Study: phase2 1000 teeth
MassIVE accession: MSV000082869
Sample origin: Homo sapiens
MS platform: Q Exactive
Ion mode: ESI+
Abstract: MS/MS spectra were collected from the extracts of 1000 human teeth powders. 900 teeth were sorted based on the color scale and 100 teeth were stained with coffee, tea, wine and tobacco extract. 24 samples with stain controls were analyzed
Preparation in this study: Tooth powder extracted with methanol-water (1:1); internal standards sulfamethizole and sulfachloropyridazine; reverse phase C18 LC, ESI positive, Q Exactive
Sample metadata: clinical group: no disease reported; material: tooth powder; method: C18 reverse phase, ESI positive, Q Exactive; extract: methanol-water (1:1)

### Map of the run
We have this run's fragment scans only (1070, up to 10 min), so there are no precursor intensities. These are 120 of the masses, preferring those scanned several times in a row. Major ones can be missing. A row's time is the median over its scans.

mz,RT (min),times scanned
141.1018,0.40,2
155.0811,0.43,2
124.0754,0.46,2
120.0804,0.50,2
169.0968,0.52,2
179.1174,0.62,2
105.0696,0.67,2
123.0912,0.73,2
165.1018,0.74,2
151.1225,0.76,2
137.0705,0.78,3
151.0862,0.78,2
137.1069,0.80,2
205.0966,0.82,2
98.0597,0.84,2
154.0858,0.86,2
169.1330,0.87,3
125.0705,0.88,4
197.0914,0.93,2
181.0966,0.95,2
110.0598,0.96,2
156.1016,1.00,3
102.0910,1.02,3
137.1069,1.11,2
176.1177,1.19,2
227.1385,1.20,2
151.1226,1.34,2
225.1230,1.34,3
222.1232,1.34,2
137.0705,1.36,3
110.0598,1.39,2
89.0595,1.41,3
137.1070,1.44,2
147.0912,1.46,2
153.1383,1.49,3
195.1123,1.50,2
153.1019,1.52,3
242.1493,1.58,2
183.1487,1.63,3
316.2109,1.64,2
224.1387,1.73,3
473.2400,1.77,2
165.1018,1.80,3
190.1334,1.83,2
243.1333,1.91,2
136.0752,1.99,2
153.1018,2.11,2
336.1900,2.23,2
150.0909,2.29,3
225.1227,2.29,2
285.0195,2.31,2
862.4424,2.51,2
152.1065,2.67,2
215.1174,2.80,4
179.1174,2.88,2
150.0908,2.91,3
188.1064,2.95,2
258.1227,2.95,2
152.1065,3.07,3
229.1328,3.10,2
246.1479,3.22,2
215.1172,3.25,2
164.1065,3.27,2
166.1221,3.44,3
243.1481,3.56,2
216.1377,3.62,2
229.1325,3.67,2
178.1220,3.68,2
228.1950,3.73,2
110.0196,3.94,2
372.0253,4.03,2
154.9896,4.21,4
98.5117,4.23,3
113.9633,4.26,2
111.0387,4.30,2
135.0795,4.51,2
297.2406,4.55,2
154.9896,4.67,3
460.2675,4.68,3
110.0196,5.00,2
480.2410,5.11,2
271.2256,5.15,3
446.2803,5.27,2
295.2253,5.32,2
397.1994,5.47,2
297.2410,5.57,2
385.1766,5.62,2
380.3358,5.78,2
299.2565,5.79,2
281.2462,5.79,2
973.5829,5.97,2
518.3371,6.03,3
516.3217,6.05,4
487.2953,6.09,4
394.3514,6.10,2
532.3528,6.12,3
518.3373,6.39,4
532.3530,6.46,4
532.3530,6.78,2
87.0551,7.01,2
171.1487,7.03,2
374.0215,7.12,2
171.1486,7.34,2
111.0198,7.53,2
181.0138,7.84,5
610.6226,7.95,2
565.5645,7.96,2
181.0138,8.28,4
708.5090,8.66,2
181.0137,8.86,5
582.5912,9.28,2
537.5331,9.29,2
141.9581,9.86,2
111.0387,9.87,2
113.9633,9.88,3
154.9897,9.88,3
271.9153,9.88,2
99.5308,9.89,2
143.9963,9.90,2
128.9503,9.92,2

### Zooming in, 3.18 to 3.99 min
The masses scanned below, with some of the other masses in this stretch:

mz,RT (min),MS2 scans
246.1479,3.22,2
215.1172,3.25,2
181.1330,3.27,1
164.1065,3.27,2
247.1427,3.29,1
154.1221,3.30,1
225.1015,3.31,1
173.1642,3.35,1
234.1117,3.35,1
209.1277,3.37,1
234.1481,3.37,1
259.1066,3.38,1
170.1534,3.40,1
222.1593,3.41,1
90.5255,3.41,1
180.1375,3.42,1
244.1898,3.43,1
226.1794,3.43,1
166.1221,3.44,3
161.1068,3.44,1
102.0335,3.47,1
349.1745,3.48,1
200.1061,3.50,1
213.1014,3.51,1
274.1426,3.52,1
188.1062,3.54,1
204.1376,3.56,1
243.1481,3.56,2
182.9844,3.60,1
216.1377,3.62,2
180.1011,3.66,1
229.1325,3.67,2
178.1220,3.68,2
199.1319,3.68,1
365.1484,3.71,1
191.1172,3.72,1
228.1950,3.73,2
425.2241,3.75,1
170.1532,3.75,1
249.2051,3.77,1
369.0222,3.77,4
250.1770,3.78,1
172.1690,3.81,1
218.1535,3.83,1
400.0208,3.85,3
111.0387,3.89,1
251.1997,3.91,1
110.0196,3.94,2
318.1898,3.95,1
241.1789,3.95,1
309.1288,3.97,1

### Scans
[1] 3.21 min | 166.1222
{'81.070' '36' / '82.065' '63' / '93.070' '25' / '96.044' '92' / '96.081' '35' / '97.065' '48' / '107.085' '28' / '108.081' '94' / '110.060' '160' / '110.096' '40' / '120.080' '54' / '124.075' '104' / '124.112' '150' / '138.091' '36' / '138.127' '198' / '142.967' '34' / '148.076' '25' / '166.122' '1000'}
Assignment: The ion is C10H16NO+.
Peak assignments: 166.122 C10H16NO+ (precursor); 138.127 C9H16N+; 138.091 C8H12NO+; 124.112 C8H14N+; 124.075 C7H10NO+; 120.080 C8H10N+; 110.096 C7H12N+; 110.060 C6H8NO+; 108.081 C7H10N+; 107.085 C8H11+; 97.065 C6H9O+; 96.081 C6H10N+; 96.044 C5H6NO+; 93.070 C7H9+; 82.065 C5H8N+; 81.070 C6H9+

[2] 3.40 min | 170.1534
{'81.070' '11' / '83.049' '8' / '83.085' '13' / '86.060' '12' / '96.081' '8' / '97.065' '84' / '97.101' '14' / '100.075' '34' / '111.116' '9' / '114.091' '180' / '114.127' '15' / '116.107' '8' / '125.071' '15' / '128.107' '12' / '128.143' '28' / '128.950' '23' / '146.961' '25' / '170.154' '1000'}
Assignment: Ion C10H20NO+, likely [M+H]+ of C10H19NO; structure open.
Chance of each structure for C10H19NO [M+H]+: N-(2-methylpropyl)hex-2-enamide, CCCC=CC(=O)NCC(C)C (27%); other (73%)
Peak assignments: 170.154 C10H20NO+ (precursor); 128.143 C8H18N+; 128.107 C7H14NO+; 116.107 C6H14NO+; 114.127 C7H16N+; 114.091 C6H12NO+; 111.116 C8H15+; 100.075 C5H10NO+; 97.101 C7H13+; 97.065 C6H9O+; 96.081 C6H10N+; 86.060 C4H8NO+; 83.085 C6H11+; 83.049 C5H7O+; 81.070 C6H9+

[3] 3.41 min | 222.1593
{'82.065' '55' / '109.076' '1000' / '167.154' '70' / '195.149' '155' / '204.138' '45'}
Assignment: Ion C12H20N3O+, likely [M+H]+ of C12H19N3O; structure open.
Peak assignments: 195.149 C11H19N2O+; 167.154 C10H19N2+; 109.076 C6H9N2+; 82.065 C5H8N+

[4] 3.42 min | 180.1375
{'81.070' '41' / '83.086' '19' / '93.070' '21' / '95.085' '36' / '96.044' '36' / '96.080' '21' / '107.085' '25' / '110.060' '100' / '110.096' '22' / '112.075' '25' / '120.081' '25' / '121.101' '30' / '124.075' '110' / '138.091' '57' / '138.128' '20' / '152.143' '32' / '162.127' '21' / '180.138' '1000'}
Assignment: The ion is C11H18NO+.
Peak assignments: 180.138 C11H18NO+ (precursor); 162.127 C11H16N+; 152.143 C10H18N+; 138.128 C9H16N+; 138.091 C8H12NO+; 124.075 C7H10NO+; 121.101 C9H13+; 120.081 C8H10N+; 112.075 C6H10NO+; 110.096 C7H12N+; 110.060 C6H8NO+; 107.085 C8H11+; 96.080 C6H10N+; 96.044 C5H6NO+; 95.085 C7H11+; 93.070 C7H9+; 83.086 C6H11+; 81.070 C6H9+

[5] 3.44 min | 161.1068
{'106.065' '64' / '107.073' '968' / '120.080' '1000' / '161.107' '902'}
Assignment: The ion is C10H13N2+.
Peak assignments: 161.107 C10H13N2+ (precursor); 120.080 C8H10N+; 107.073 C7H9N+•; 106.065 C7H8N+

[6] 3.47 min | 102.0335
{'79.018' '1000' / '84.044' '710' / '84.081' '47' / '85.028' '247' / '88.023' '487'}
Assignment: Ion formula probably C7H4N+. This ion alone may not settle the call. Some main peaks are unassigned, so the spectrum may be mixed.

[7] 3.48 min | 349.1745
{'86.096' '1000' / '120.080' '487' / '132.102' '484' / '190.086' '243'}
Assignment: Ion C18H25N2O5+, likely [M+H]+ of C18H24N2O5; structure open. Class: Carboxylic acids and derivatives.
Peak assignments: 190.086 C11H12NO2+; 132.102 C6H14NO2+; 120.080 C8H10N+; 86.096 C5H12N+

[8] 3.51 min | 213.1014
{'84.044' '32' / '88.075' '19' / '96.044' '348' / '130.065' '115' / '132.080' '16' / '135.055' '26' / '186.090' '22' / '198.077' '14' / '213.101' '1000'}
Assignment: The ion is C13H13N2O+.
Peak assignments: 213.101 C13H13N2O+ (precursor); 186.090 C12H12NO+; 135.055 C7H7N2O+; 132.080 C9H10N+; 130.065 C9H8N+; 96.044 C5H6NO+; 84.044 C4H6NO+

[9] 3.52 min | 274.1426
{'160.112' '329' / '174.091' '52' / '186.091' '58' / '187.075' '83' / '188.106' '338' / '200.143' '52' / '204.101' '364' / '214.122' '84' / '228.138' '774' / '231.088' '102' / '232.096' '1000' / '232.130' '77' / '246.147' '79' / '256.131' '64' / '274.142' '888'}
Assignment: Ion C16H20NO3+, likely [M+H]+ of C16H19NO3; structure open.
Peak assignments: 274.142 C16H20NO3+ (precursor); 246.147 C15H20NO2+; 232.096 C13H14NO3+; 231.088 C13H13NO3+•; 228.138 C15H18NO+; 214.122 C14H16NO+; 204.101 C12H14NO2+; 200.143 C14H18N+; 188.106 C12H14NO+; 187.075 C12H11O2+; 186.091 C12H12NO+; 174.091 C11H12NO+; 160.112 C11H14N+

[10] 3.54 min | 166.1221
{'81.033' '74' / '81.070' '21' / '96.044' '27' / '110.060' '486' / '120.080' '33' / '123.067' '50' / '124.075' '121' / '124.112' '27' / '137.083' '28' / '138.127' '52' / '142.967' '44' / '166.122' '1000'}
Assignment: The ion is C10H16NO+.
Peak assignments: 166.122 C10H16NO+ (precursor); 138.127 C9H16N+; 124.112 C8H14N+; 124.075 C7H10NO+; 123.067 C7H9NO+•; 120.080 C8H10N+; 110.060 C6H8NO+; 96.044 C5H6NO+; 81.070 C6H9+; 81.033 C5H5O+

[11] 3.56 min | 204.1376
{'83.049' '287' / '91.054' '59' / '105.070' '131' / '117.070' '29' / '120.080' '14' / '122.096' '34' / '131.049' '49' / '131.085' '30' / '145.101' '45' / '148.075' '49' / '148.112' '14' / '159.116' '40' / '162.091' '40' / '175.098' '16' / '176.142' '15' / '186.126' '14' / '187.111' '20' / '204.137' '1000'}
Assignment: Ion C13H18NO+, likely [M+H]+ of C13H17NO; structure open.
Peak assignments: 204.137 C13H18NO+ (precursor); 187.111 C13H15O+; 186.126 C13H16N+; 176.142 C12H18N+; 162.091 C10H12NO+; 159.116 C12H15+; 148.112 C10H14N+; 148.075 C9H10NO+; 145.101 C11H13+; 131.085 C10H11+; 131.049 C9H7O+; 122.096 C8H12N+; 120.080 C8H10N+; 117.070 C9H9+; 105.070 C8H9+; 91.054 C7H7+; 83.049 C5H7O+

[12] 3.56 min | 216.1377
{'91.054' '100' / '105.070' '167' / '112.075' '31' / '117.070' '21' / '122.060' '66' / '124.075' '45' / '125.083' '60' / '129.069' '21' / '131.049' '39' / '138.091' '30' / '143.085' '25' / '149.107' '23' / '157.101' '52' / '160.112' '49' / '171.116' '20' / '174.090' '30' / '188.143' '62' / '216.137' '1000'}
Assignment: Ion C14H18NO+, likely [M+H]+ of C14H17NO; structure open.
Peak assignments: 216.137 C14H18NO+ (precursor); 188.143 C13H18N+; 174.090 C11H12NO+; 171.116 C13H15+; 160.112 C11H14N+; 157.101 C12H13+; 143.085 C11H11+; 138.091 C8H12NO+; 131.049 C9H7O+; 129.069 C10H9+; 124.075 C7H10NO+; 122.060 C7H8NO+; 117.070 C9H9+; 112.075 C6H10NO+; 105.070 C8H9+; 91.054 C7H7+

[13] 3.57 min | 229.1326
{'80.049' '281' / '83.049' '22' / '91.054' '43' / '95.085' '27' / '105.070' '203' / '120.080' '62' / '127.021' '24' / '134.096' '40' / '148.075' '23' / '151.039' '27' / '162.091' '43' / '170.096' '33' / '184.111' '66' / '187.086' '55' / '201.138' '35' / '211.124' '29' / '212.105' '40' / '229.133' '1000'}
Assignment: The ion is C14H17N2O+.
Peak assignments: 229.133 C14H17N2O+ (precursor); 201.138 C13H17N2+; 187.086 C11H11N2O+; 184.111 C13H14N+; 170.096 C12H12N+; 162.091 C10H12NO+; 148.075 C9H10NO+; 134.096 C9H12N+; 120.080 C8H10N+; 105.070 C8H9+; 95.085 C7H11+; 91.054 C7H7+; 83.049 C5H7O+; 80.049 C5H6N+

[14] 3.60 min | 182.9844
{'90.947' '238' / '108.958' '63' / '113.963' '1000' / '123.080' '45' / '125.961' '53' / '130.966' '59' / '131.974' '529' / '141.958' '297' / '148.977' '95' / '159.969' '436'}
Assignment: Probably not a sample metabolite as such: iron adduct ion, FeC5H7N2O2+.

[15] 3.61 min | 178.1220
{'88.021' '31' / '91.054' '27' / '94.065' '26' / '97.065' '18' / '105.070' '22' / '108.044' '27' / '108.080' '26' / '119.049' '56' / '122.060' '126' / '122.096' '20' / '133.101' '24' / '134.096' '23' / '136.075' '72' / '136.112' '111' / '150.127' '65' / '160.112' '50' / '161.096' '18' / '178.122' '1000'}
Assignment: The ion is C11H16NO+.
Peak assignments: 178.122 C11H16NO+ (precursor); 161.096 C11H13O+; 160.112 C11H14N+; 150.127 C10H16N+; 136.112 C9H14N+; 136.075 C8H10NO+; 134.096 C9H12N+; 133.101 C10H13+; 122.096 C8H12N+; 122.060 C7H8NO+; 119.049 C8H7O+; 108.080 C7H10N+; 108.044 C6H6NO+; 105.070 C8H9+; 97.065 C6H9O+; 94.065 C6H8N+; 91.054 C7H7+

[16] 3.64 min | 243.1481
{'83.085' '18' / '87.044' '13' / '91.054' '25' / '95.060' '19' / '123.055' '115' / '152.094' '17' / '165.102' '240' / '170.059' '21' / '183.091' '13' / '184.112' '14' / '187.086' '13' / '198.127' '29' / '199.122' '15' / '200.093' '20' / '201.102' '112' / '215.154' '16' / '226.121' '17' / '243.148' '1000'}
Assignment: Ion C15H19N2O+, likely [M+H]+ of C15H18N2O; structure open.
Peak assignments: 243.148 C15H19N2O+ (precursor); 226.121 C15H16NO+; 215.154 C14H19N2+; 201.102 C12H13N2O+; 199.122 C13H15N2+; 198.127 C14H16N+; 187.086 C11H11N2O+; 184.112 C13H14N+; 183.091 C12H11N2+; 170.059 C11H8NO+; 165.102 C9H13N2O+; 123.055 C6H7N2O+; 95.060 C5H7N2+; 91.054 C7H7+; 83.085 C6H11+

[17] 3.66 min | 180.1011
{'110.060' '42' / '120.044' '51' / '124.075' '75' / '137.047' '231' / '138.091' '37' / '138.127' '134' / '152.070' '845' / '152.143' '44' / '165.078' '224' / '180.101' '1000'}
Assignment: [M+H]+ of C10H13NO2; best candidate, uncertain: ethyl 4-(methylamino)benzoate, CCOC(=O)c1ccc(NC)cc1. Class: Benzene and substituted derivatives.
Chance of each structure for C10H13NO2 [M+H]+: ethyl 4-(methylamino)benzoate, CCOC(=O)c1ccc(NC)cc1 (52%); other (48%)
Peak assignments: 180.101 C10H14NO2+ (precursor); 165.078 C9H11NO2+•; 152.070 C8H10NO2+; 138.091 C8H12NO+; 137.047 C7H7NO2+•; 124.075 C7H10NO+; 120.044 C7H6NO+; 110.060 C6H8NO+

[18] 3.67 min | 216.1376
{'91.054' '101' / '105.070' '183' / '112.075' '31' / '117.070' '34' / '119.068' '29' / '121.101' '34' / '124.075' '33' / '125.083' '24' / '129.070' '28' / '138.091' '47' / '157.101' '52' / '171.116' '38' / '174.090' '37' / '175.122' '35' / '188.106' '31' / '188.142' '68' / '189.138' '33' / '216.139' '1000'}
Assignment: Ion C14H18NO+, likely [M+H]+ of C14H17NO; structure open.
Peak assignments: 216.139 C14H18NO+ (precursor); 188.142 C13H18N+; 188.106 C12H14NO+; 174.090 C11H12NO+; 171.116 C13H15+; 157.101 C12H13+; 138.091 C8H12NO+; 129.070 C10H9+; 124.075 C7H10NO+; 121.101 C9H13+; 117.070 C9H9+; 112.075 C6H10NO+; 105.070 C8H9+; 91.054 C7H7+

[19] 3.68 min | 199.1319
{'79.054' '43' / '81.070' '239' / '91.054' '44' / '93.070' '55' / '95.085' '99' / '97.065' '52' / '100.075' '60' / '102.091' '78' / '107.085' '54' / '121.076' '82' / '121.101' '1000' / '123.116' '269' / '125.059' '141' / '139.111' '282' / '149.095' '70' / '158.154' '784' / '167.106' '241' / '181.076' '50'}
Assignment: The ion is C11H19O3+.
Peak assignments: 167.106 C10H15O2+; 149.095 C10H13O+; 139.111 C9H15O+; 125.059 C7H9O2+; 123.116 C9H15+; 121.101 C9H13+; 107.085 C8H11+; 97.065 C6H9O+; 95.085 C7H11+; 93.070 C7H9+; 91.054 C7H7+; 81.070 C6H9+; 79.054 C6H7+

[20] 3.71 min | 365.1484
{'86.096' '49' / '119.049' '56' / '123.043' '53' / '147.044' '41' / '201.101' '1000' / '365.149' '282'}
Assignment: Ion formula probably C21H21N2O4+.
Peak assignments: 365.149 C21H21N2O4+ (precursor); 201.101 C12H13N2O+; 147.044 C9H7O2+; 123.043 C7H7O2+; 119.049 C8H7O+; 86.096 C5H12N+

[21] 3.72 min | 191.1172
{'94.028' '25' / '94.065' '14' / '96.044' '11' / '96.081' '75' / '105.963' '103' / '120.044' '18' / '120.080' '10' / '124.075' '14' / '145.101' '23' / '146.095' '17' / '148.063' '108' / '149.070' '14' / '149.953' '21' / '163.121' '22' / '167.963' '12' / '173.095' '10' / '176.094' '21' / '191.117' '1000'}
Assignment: The ion is C11H15N2O+.
Peak assignments: 191.117 C11H15N2O+ (precursor); 176.094 C10H12N2O+•; 149.070 C8H9N2O+; 148.063 C8H8N2O+•; 146.095 C10H12N+; 124.075 C7H10NO+; 120.080 C8H10N+; 120.044 C7H6NO+; 96.081 C6H10N+; 96.044 C5H6NO+; 94.065 C6H8N+; 94.028 C5H4NO+

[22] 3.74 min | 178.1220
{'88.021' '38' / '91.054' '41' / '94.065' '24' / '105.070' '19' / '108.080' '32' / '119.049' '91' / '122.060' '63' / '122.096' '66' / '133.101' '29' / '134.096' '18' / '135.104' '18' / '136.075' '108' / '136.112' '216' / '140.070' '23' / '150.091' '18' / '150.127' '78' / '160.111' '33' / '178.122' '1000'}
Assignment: The ion is C11H16NO+.
Peak assignments: 178.122 C11H16NO+ (precursor); 160.111 C11H14N+; 150.127 C10H16N+; 150.091 C9H12NO+; 136.112 C9H14N+; 136.075 C8H10NO+; 134.096 C9H12N+; 133.101 C10H13+; 122.096 C8H12N+; 122.060 C7H8NO+; 119.049 C8H7O+; 108.080 C7H10N+; 105.070 C8H9+; 94.065 C6H8N+; 91.054 C7H7+

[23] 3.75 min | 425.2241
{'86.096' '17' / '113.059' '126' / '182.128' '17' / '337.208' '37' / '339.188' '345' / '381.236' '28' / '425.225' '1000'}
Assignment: Ion C19H34N2NaO7+, likely [M+Na]+ of C19H34N2O7; structure open. Class: Carboxylic acids and derivatives.
Chance of each structure for C19H34N2O7 [M+Na]+: C=C(C)C(=O)OCCOC(=O)NCC(C)(C)CC(C)CCNC(=O)OCCO (11%); C=C(C)C(=O)OCCOC(=O)NCCC(C)CC(C)(C)CNC(=O)OCCO (9%); C=C(C)C(=O)OCCOC(=O)NCC(C)CC(C)(C)CCNC(=O)OCCO (in silico) (7%); C=C(C)C(=O)OCCOC(=O)NCCC(C)(C)CC(C)CNC(=O)OCCO (in silico) (6%); other (67%)
Peak assignments: 425.225 C19H34N2NaO7+ (precursor); 381.236 C18H34N2NaO5+; 339.188 C15H28N2NaO5+; 337.208 C16H30N2NaO4+; 113.059 C6H9O2+; 86.096 C5H12N+

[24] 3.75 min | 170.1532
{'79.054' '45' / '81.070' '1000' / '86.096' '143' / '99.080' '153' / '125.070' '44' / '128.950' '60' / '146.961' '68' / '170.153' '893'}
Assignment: The ion is C10H20NO+.
Peak assignments: 170.153 C10H20NO+ (precursor); 99.080 C6H11O+; 86.096 C5H12N+; 81.070 C6H9+; 79.054 C6H7+

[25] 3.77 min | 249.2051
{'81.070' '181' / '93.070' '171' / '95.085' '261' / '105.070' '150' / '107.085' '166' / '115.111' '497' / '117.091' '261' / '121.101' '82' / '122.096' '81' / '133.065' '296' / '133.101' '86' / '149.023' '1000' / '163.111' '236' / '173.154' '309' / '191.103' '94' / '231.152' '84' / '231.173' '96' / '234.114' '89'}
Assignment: Low-mass fragments fit 173.154 C10H21O2+, 122.096 C8H12N+, 117.091 C6H13O2+, 115.111 C7H15O+. Formula: undetermined. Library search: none.

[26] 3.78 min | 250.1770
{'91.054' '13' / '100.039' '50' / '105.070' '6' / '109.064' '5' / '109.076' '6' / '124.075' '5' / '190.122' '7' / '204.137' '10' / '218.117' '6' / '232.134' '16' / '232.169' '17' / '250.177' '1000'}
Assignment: Ion C13H25NNaO2+, likely [M+Na]+ of C13H25NO2; structure open. This ion alone may not settle the call.
Peak assignments: 250.177 C13H25NNaO2+ (precursor); 124.075 C7H10NO+; 109.064 C7H9O+; 105.070 C8H9+; 100.039 C4H6NO2+; 91.054 C7H7+

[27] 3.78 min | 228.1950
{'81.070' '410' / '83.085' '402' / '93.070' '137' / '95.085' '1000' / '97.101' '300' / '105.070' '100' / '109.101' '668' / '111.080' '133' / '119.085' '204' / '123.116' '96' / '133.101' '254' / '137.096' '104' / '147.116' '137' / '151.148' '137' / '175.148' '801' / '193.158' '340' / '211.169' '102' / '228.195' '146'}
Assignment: Comes out with scan 26, and together they fit one molecule, C13H25NO2, as [M+Na]+ there and [M+H]+ here. The ion is then C13H26NO2+.
Peak assignments: 228.195 C13H26NO2+ (precursor); 211.169 C13H23O2+; 193.158 C13H21O+; 175.148 C13H19+; 151.148 C11H19+; 147.116 C11H15+; 133.101 C10H13+; 123.116 C9H15+; 119.085 C9H11+; 111.080 C7H11O+; 109.101 C8H13+; 105.070 C8H9+; 97.101 C7H13+; 95.085 C7H11+; 93.070 C7H9+; 83.085 C6H11+; 81.070 C6H9+

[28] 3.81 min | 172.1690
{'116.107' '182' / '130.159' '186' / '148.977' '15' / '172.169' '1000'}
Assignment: Ion C10H22NO+, likely [M+H]+ of C10H21NO; structure open.
Chance of each structure for C10H21NO [M+H]+: N,N-Dibutylacetamide, CCCCN(CCCC)C(C)=O (17%); other (83%)
Peak assignments: 172.169 C10H22NO+ (precursor); 130.159 C8H20N+; 116.107 C6H14NO+

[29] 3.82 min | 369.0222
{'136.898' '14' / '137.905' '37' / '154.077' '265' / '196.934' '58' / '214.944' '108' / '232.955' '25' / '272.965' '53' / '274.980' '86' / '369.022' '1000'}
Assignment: Likely inorganic or metal-containing ion.

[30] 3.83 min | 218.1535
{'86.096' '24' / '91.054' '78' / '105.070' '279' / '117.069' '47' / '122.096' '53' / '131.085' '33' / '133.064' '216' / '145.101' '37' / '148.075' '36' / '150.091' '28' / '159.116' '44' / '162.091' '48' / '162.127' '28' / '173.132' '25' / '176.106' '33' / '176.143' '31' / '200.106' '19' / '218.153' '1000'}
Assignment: The ion is C14H20NO+.
Peak assignments: 218.153 C14H20NO+ (precursor); 176.143 C12H18N+; 176.106 C11H14NO+; 173.132 C13H17+; 162.127 C11H16N+; 162.091 C10H12NO+; 159.116 C12H15+; 150.091 C9H12NO+; 148.075 C9H10NO+; 145.101 C11H13+; 133.064 C9H9O+; 131.085 C10H11+; 122.096 C8H12N+; 117.069 C9H9+; 105.070 C8H9+; 91.054 C7H7+; 86.096 C5H12N+

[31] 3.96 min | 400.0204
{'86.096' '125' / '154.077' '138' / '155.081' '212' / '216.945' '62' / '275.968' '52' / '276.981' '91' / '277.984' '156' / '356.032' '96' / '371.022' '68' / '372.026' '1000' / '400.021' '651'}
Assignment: Neutral losses: CO to 372.026. Low-mass fragments fit 86.096 C5H12N+. Formula: undetermined. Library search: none.

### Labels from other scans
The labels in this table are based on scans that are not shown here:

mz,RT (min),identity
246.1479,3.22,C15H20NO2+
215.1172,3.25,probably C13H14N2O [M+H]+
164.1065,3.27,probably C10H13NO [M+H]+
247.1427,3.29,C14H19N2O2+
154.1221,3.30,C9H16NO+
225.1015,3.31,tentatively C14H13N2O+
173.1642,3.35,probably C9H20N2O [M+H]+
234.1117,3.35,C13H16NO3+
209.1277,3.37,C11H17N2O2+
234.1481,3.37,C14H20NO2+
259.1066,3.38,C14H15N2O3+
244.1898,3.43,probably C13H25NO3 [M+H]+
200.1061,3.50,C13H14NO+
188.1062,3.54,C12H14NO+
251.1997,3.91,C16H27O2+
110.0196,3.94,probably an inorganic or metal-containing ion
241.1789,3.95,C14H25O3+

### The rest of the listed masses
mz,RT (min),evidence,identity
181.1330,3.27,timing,probably [M+NH4]+ of the molecule that gives 164.1065 (C10H13NO)
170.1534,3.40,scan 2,probably C10H19NO [M+H]+
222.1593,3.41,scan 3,probably C12H19N3O [M+H]+
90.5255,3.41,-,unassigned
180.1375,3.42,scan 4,C11H18NO+
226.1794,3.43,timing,probably [M+H-H2O]+ of the molecule that gives 244.1898 (C13H25NO3)
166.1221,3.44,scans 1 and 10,C10H16NO+
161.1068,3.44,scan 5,C10H13N2+
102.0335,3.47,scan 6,tentatively C7H4N+ (the spectrum may be mixed)
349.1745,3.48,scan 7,probably C18H24N2O5 [M+H]+
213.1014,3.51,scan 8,C13H13N2O+
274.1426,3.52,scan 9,probably C16H19NO3 [M+H]+
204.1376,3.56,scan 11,probably C13H17NO [M+H]+
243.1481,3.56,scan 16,probably C15H18N2O [M+H]+
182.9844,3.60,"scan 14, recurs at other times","probably an iron adduct ion (perhaps background, or a peak's tail)"
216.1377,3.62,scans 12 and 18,probably C14H17NO [M+H]+
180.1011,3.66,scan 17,"tentatively ethyl 4-(methylamino)benzoate, C10H13NO2 [M+H]+"
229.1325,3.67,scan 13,C14H17N2O+
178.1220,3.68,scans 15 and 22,C11H16NO+
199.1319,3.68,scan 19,C11H19O3+
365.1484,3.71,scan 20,tentatively C21H21N2O4+
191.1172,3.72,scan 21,C11H15N2O+
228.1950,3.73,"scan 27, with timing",probably [M+H]+ of the molecule that gives 250.1770 (C13H25NO2)
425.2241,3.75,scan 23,probably C19H34N2O7 [M+Na]+
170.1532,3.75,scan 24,C10H20NO+
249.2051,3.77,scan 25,unassigned
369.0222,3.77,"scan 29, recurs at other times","probably an inorganic or metal-containing ion (perhaps background, or a peak's tail)"
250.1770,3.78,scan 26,probably C13H25NO2 [M+Na]+
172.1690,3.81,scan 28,probably C10H21NO [M+H]+
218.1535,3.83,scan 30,C14H20NO+
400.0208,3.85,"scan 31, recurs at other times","unassigned (perhaps background, or a peak's tail)"
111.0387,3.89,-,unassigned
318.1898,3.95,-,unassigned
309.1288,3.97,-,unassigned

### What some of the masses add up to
- At 3.27 min, 2 masses probably come from one molecule, C10H13NO: 164.1065 [M+H]+ and 181.1330 [M+NH4]+.
- At 3.43 min, 2 masses probably come from one molecule, C13H25NO3: 244.1898 [M+H]+ and 226.1794 [M+H-H2O]+.
- At 3.78 min, 2 masses probably come from one molecule, C13H25NO2: 250.1770 [M+Na]+ and 228.1950 [M+H]+.